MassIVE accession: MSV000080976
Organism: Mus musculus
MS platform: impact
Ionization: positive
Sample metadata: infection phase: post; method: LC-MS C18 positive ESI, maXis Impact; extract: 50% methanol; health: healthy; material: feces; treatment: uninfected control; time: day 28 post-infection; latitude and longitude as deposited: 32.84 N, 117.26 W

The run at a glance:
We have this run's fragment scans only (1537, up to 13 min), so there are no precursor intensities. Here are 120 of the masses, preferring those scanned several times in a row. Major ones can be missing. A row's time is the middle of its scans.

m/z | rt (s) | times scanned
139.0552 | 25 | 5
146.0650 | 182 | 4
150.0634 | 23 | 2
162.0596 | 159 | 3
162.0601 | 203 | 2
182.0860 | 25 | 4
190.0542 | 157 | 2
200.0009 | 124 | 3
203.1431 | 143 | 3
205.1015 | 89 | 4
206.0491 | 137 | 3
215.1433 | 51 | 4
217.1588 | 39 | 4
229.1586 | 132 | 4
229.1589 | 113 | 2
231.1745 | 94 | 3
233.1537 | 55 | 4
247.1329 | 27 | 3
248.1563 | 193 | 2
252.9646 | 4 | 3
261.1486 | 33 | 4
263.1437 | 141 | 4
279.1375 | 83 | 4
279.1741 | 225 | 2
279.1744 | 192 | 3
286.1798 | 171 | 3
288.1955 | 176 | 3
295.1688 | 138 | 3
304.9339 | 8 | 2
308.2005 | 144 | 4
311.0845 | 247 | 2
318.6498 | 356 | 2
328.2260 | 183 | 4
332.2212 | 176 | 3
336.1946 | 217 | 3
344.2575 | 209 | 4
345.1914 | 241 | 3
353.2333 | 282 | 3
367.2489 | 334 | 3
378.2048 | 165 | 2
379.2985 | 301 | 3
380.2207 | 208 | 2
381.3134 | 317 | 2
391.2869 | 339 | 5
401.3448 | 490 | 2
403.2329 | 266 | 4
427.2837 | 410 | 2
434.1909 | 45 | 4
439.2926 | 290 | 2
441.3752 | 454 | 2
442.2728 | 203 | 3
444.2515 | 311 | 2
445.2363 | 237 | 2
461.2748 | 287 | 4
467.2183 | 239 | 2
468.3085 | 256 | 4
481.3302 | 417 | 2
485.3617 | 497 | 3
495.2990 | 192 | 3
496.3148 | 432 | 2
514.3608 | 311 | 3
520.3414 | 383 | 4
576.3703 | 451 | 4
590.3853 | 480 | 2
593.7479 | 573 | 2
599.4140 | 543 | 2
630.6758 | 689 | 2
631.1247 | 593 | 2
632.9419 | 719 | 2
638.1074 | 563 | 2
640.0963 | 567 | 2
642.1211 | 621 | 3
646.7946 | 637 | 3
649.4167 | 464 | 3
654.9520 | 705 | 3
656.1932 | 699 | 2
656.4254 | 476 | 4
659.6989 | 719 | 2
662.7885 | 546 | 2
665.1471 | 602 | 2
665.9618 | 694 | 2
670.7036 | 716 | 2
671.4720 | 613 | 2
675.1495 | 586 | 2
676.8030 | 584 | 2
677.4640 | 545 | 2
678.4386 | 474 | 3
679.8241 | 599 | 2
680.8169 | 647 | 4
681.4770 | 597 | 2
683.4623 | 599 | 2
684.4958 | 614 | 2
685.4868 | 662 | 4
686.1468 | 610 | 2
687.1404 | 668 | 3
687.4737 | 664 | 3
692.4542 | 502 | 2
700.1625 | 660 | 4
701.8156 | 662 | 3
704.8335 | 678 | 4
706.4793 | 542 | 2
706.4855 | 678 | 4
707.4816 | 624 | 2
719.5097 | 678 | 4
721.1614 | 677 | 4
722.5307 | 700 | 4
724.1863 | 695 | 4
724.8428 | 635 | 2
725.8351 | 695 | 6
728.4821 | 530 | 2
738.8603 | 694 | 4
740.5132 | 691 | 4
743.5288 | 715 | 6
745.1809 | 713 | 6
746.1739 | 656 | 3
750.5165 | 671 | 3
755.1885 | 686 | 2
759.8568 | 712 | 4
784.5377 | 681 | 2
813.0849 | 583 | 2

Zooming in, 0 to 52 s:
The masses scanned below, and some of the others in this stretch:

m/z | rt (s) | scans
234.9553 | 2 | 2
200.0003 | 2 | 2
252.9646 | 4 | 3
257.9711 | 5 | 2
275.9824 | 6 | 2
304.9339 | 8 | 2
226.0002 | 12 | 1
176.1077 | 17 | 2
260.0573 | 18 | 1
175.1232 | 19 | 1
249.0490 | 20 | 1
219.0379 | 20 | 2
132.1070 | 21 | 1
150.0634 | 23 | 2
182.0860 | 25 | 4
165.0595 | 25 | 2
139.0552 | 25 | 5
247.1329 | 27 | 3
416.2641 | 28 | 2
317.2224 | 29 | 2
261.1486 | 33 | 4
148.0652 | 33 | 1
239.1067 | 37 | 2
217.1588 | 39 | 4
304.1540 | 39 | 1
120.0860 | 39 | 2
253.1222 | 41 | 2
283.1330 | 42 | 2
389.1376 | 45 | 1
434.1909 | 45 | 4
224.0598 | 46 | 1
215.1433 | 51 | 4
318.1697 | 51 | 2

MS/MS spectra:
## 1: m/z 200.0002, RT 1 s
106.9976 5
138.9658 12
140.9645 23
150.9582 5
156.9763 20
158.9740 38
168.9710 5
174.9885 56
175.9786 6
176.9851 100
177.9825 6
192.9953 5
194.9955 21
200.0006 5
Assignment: Reads as inorganic or metal-containing ion. Confidence 0.80.

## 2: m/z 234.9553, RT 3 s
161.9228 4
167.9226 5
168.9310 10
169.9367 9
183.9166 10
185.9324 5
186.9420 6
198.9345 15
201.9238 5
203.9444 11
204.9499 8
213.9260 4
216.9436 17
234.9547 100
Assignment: Reads as inorganic or metal-containing ion. Confidence 0.80.

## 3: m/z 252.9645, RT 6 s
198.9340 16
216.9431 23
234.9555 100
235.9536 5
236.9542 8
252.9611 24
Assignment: Reads as inorganic or metal-containing ion. Confidence 0.80.

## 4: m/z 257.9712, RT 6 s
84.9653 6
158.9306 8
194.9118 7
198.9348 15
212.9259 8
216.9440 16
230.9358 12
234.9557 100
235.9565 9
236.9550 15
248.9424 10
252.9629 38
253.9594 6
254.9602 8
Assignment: Reads as inorganic or metal-containing ion. Confidence 0.80.

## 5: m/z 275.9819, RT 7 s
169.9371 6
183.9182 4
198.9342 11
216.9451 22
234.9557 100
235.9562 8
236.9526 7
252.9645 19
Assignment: Reads as inorganic or metal-containing ion. Confidence 0.80.

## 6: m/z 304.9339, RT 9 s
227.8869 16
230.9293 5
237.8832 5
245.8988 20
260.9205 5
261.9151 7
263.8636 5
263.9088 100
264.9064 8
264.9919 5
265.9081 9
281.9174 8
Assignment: Reads as inorganic or metal-containing ion. Confidence 0.80.

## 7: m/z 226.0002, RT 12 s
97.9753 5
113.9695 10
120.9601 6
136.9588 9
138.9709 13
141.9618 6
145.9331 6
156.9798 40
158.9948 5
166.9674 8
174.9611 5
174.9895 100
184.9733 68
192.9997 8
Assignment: Reads as inorganic or metal-containing ion. Confidence 0.80.

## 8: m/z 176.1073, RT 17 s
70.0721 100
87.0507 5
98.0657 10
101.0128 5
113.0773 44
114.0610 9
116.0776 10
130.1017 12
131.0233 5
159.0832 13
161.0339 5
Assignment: Tentative composition C11H14NO+. Another ion of the same compound would help confirm this. Some main peaks are unassigned, so the spectrum may be mixed.

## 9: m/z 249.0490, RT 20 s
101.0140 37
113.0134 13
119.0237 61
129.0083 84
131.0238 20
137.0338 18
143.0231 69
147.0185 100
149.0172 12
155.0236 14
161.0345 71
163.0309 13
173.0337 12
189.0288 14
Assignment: Reads as calcium adduct ion (CaC11H14N2Cl+). Confidence 0.58.

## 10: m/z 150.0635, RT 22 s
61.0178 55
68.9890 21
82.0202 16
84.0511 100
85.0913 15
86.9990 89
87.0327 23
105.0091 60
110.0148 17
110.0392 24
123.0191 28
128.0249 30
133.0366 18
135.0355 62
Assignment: Mass differences fit NH3 to 133.0366.

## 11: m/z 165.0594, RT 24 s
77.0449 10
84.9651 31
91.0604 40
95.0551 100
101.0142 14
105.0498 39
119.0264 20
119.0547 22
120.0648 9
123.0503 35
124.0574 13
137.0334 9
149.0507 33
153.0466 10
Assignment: Mass differences fit CH2O2 to 119.0547.

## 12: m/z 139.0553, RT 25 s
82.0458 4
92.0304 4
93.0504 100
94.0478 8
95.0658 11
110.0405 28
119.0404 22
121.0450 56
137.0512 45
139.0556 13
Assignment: Mass differences fit H2O to 121.0450, CO2 to 95.0658, CH2O2 to 93.0504.

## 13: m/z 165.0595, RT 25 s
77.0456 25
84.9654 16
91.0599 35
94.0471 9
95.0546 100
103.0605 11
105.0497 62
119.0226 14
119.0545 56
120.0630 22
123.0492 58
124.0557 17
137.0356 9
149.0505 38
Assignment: Mass differences fit C2H2O to 123.0492, CH2O2 to 119.0545, C2H2O3 to 91.0599.

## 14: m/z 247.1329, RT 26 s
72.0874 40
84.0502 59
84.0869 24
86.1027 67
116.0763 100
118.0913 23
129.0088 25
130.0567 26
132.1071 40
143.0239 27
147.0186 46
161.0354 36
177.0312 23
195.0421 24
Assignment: Tentative composition C15H19O3+. The call may need more than this one scan. Some main peaks are unassigned, so the spectrum may be mixed.

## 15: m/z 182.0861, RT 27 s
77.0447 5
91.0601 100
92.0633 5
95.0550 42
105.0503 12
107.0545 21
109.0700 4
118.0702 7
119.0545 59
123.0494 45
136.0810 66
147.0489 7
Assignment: Mass differences fit CH2O2 to 136.0810, C2H5NO2 to 107.0545.

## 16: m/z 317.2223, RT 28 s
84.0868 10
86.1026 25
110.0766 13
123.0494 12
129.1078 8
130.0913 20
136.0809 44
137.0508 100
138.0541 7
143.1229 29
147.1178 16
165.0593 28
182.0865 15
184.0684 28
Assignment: Tentative composition C14H29N4O4+. This scan alone may not settle the call. Some main peaks are unassigned, so the spectrum may be mixed.

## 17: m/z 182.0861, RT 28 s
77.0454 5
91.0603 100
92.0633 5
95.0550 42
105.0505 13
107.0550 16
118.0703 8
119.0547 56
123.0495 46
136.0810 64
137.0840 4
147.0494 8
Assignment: Mass differences fit CH2O2 to 136.0810, C2H5NO2 to 107.0550.

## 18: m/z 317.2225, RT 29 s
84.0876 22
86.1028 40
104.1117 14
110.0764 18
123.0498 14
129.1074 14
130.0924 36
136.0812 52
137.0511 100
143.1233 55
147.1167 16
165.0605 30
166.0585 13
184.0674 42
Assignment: Tentative composition C14H29N4O4+. This scan alone may not settle the call. Some main peaks are unassigned, so the spectrum may be mixed.

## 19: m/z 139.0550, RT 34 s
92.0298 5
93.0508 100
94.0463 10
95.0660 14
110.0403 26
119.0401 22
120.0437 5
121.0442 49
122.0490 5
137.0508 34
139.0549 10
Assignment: Mass differences fit H2O to 121.0442, CO2 to 95.0660.

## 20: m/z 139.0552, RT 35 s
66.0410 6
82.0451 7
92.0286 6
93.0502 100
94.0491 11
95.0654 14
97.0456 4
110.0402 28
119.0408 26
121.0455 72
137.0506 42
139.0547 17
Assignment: Mass differences fit H2O to 121.0455, CO2 to 95.0654, CH2O2 to 93.0502.

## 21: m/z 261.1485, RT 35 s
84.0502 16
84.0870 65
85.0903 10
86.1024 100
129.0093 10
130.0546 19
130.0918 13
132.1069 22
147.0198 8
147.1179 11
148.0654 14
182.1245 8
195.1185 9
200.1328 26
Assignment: Mass differences fit C5H7NO3 to 132.1069. Fragments with one fitting formula: 147.1179 C11H15+.

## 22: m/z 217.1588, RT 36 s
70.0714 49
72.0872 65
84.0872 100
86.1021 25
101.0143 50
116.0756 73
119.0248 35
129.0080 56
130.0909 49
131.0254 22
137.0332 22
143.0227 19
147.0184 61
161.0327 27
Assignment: Unknown.

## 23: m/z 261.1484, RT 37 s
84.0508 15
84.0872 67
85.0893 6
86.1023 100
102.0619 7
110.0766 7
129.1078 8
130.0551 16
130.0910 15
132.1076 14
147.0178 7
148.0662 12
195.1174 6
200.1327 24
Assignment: Tentative composition C11H21N2O5+. This scan alone may not settle the call. Some main peaks are unassigned, so the spectrum may be mixed.

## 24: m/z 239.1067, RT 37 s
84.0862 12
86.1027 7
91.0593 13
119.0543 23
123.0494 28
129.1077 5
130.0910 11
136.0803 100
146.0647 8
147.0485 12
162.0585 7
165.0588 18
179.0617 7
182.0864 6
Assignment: Candidate ion formulas, none certain: C8H19N2O4S+, score 0.56. The first would be C8H18N2O4S as [M+H]+.

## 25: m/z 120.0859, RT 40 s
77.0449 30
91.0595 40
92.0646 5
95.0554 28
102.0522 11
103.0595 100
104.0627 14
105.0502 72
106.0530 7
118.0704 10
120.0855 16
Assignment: Mass differences fit NH3 to 103.0595. Tentative composition C5H14NS+. The call may need more than this one scan. Some main peaks are unassigned, so the spectrum may be mixed.

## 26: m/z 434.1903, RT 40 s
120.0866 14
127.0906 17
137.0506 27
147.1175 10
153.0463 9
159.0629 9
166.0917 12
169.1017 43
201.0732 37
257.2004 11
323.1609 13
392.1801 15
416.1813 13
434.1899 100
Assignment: Mass differences fit H2O to 416.1813, C2H2O to 392.1801. C17H32N5O4S2+; most likely C17H31N5O4S2 as [M+H]+. No structure assigned. This scan alone may not settle the call. Confidence 0.77.

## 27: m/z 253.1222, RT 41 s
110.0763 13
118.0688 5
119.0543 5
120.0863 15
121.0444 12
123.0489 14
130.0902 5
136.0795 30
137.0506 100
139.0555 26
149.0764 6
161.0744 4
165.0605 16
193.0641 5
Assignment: Candidate ion formulas, none certain: C9H21N2O4S+, score 0.17.

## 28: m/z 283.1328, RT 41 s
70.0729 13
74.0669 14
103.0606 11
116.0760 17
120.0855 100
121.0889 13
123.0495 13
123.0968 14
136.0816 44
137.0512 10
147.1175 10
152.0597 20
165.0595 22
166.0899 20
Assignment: Tentative composition C13H19N2O5+.

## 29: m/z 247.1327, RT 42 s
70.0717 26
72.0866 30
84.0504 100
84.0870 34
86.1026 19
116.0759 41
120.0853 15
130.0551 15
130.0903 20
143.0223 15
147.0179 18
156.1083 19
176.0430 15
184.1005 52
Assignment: Tentative composition C15H19O3+. The call may need more than this one scan. Some main peaks are unassigned, so the spectrum may be mixed.

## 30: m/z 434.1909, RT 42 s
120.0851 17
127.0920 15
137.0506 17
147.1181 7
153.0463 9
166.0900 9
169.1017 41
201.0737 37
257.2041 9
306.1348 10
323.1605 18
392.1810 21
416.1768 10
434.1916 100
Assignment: Mass differences fit C2H2O to 392.1810. C17H32N5O4S2+; most likely C17H31N5O4S2 as [M+H]+. No structure assigned. This scan alone may not settle the call. Confidence 0.81.

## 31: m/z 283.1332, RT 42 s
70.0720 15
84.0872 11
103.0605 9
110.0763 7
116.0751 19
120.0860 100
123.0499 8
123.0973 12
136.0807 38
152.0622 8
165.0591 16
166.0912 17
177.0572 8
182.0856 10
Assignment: Tentative composition C13H19N2O5+.

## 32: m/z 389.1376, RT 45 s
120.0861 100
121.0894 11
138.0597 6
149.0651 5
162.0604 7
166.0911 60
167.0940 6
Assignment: Candidate ion formulas, none certain: C20H25N2O2S2+, score 0.15.

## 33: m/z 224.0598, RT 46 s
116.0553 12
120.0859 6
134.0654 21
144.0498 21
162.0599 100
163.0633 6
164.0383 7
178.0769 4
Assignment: Tentative composition C7H14NO5S+. Another ion of the same compound would help confirm this. Confidence 0.65.

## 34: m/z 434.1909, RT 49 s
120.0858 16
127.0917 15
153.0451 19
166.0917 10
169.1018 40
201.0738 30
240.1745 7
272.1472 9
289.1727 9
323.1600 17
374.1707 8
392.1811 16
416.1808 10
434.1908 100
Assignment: Mass differences fit H2O to 416.1808, C2H2O to 392.1811, C2H4O2 to 374.1707. C17H32N5O4S2+; most likely C17H31N5O4S2 as [M+H]+. No structure assigned. This scan alone may not settle the call. Confidence 0.79.

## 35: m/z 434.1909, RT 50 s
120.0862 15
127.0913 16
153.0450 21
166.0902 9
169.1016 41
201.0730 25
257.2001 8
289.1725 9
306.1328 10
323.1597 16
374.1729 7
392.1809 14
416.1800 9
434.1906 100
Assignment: Mass differences fit H2O to 416.1800, C2H2O to 392.1809. C17H32N5O4S2+; most likely C17H31N5O4S2 as [M+H]+. No structure assigned. This scan alone may not settle the call. Confidence 0.80.

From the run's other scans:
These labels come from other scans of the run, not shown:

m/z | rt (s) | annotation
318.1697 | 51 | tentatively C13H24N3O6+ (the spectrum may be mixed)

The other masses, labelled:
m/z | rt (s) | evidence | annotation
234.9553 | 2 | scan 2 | probably an inorganic or metal-containing ion
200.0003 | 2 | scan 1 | probably an inorganic or metal-containing ion
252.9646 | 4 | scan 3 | probably an inorganic or metal-containing ion
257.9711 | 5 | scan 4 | probably an inorganic or metal-containing ion
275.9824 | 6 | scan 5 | probably an inorganic or metal-containing ion
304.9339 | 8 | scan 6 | probably an inorganic or metal-containing ion
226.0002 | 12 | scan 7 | probably an inorganic or metal-containing ion
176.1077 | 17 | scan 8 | tentatively C11H14NO+ (the spectrum may be mixed)
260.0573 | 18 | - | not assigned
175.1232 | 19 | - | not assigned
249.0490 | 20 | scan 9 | probably a calcium adduct ion
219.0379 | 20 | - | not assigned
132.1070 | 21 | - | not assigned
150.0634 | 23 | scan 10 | not assigned
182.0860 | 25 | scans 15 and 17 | not assigned
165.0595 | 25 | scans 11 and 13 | not assigned
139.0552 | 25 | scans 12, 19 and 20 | not assigned
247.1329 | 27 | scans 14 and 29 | tentatively C15H19O3+ (the spectrum may be mixed)
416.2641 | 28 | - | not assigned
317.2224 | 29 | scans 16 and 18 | tentatively C14H29N4O4+ (the spectrum may be mixed)
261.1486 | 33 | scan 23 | tentatively C11H21N2O5+ (the spectrum may be mixed)
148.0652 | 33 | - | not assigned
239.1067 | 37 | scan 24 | not assigned
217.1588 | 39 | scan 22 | not assigned
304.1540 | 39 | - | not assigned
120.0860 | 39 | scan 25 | tentatively C5H14NS+ (the spectrum may be mixed)
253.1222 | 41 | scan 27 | not assigned
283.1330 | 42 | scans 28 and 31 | tentatively C13H19N2O5+
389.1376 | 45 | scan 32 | not assigned
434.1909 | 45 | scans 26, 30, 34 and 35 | probably C17H31N5O4S2 [M+H]+
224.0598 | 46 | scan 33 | tentatively C7H14NO5S+
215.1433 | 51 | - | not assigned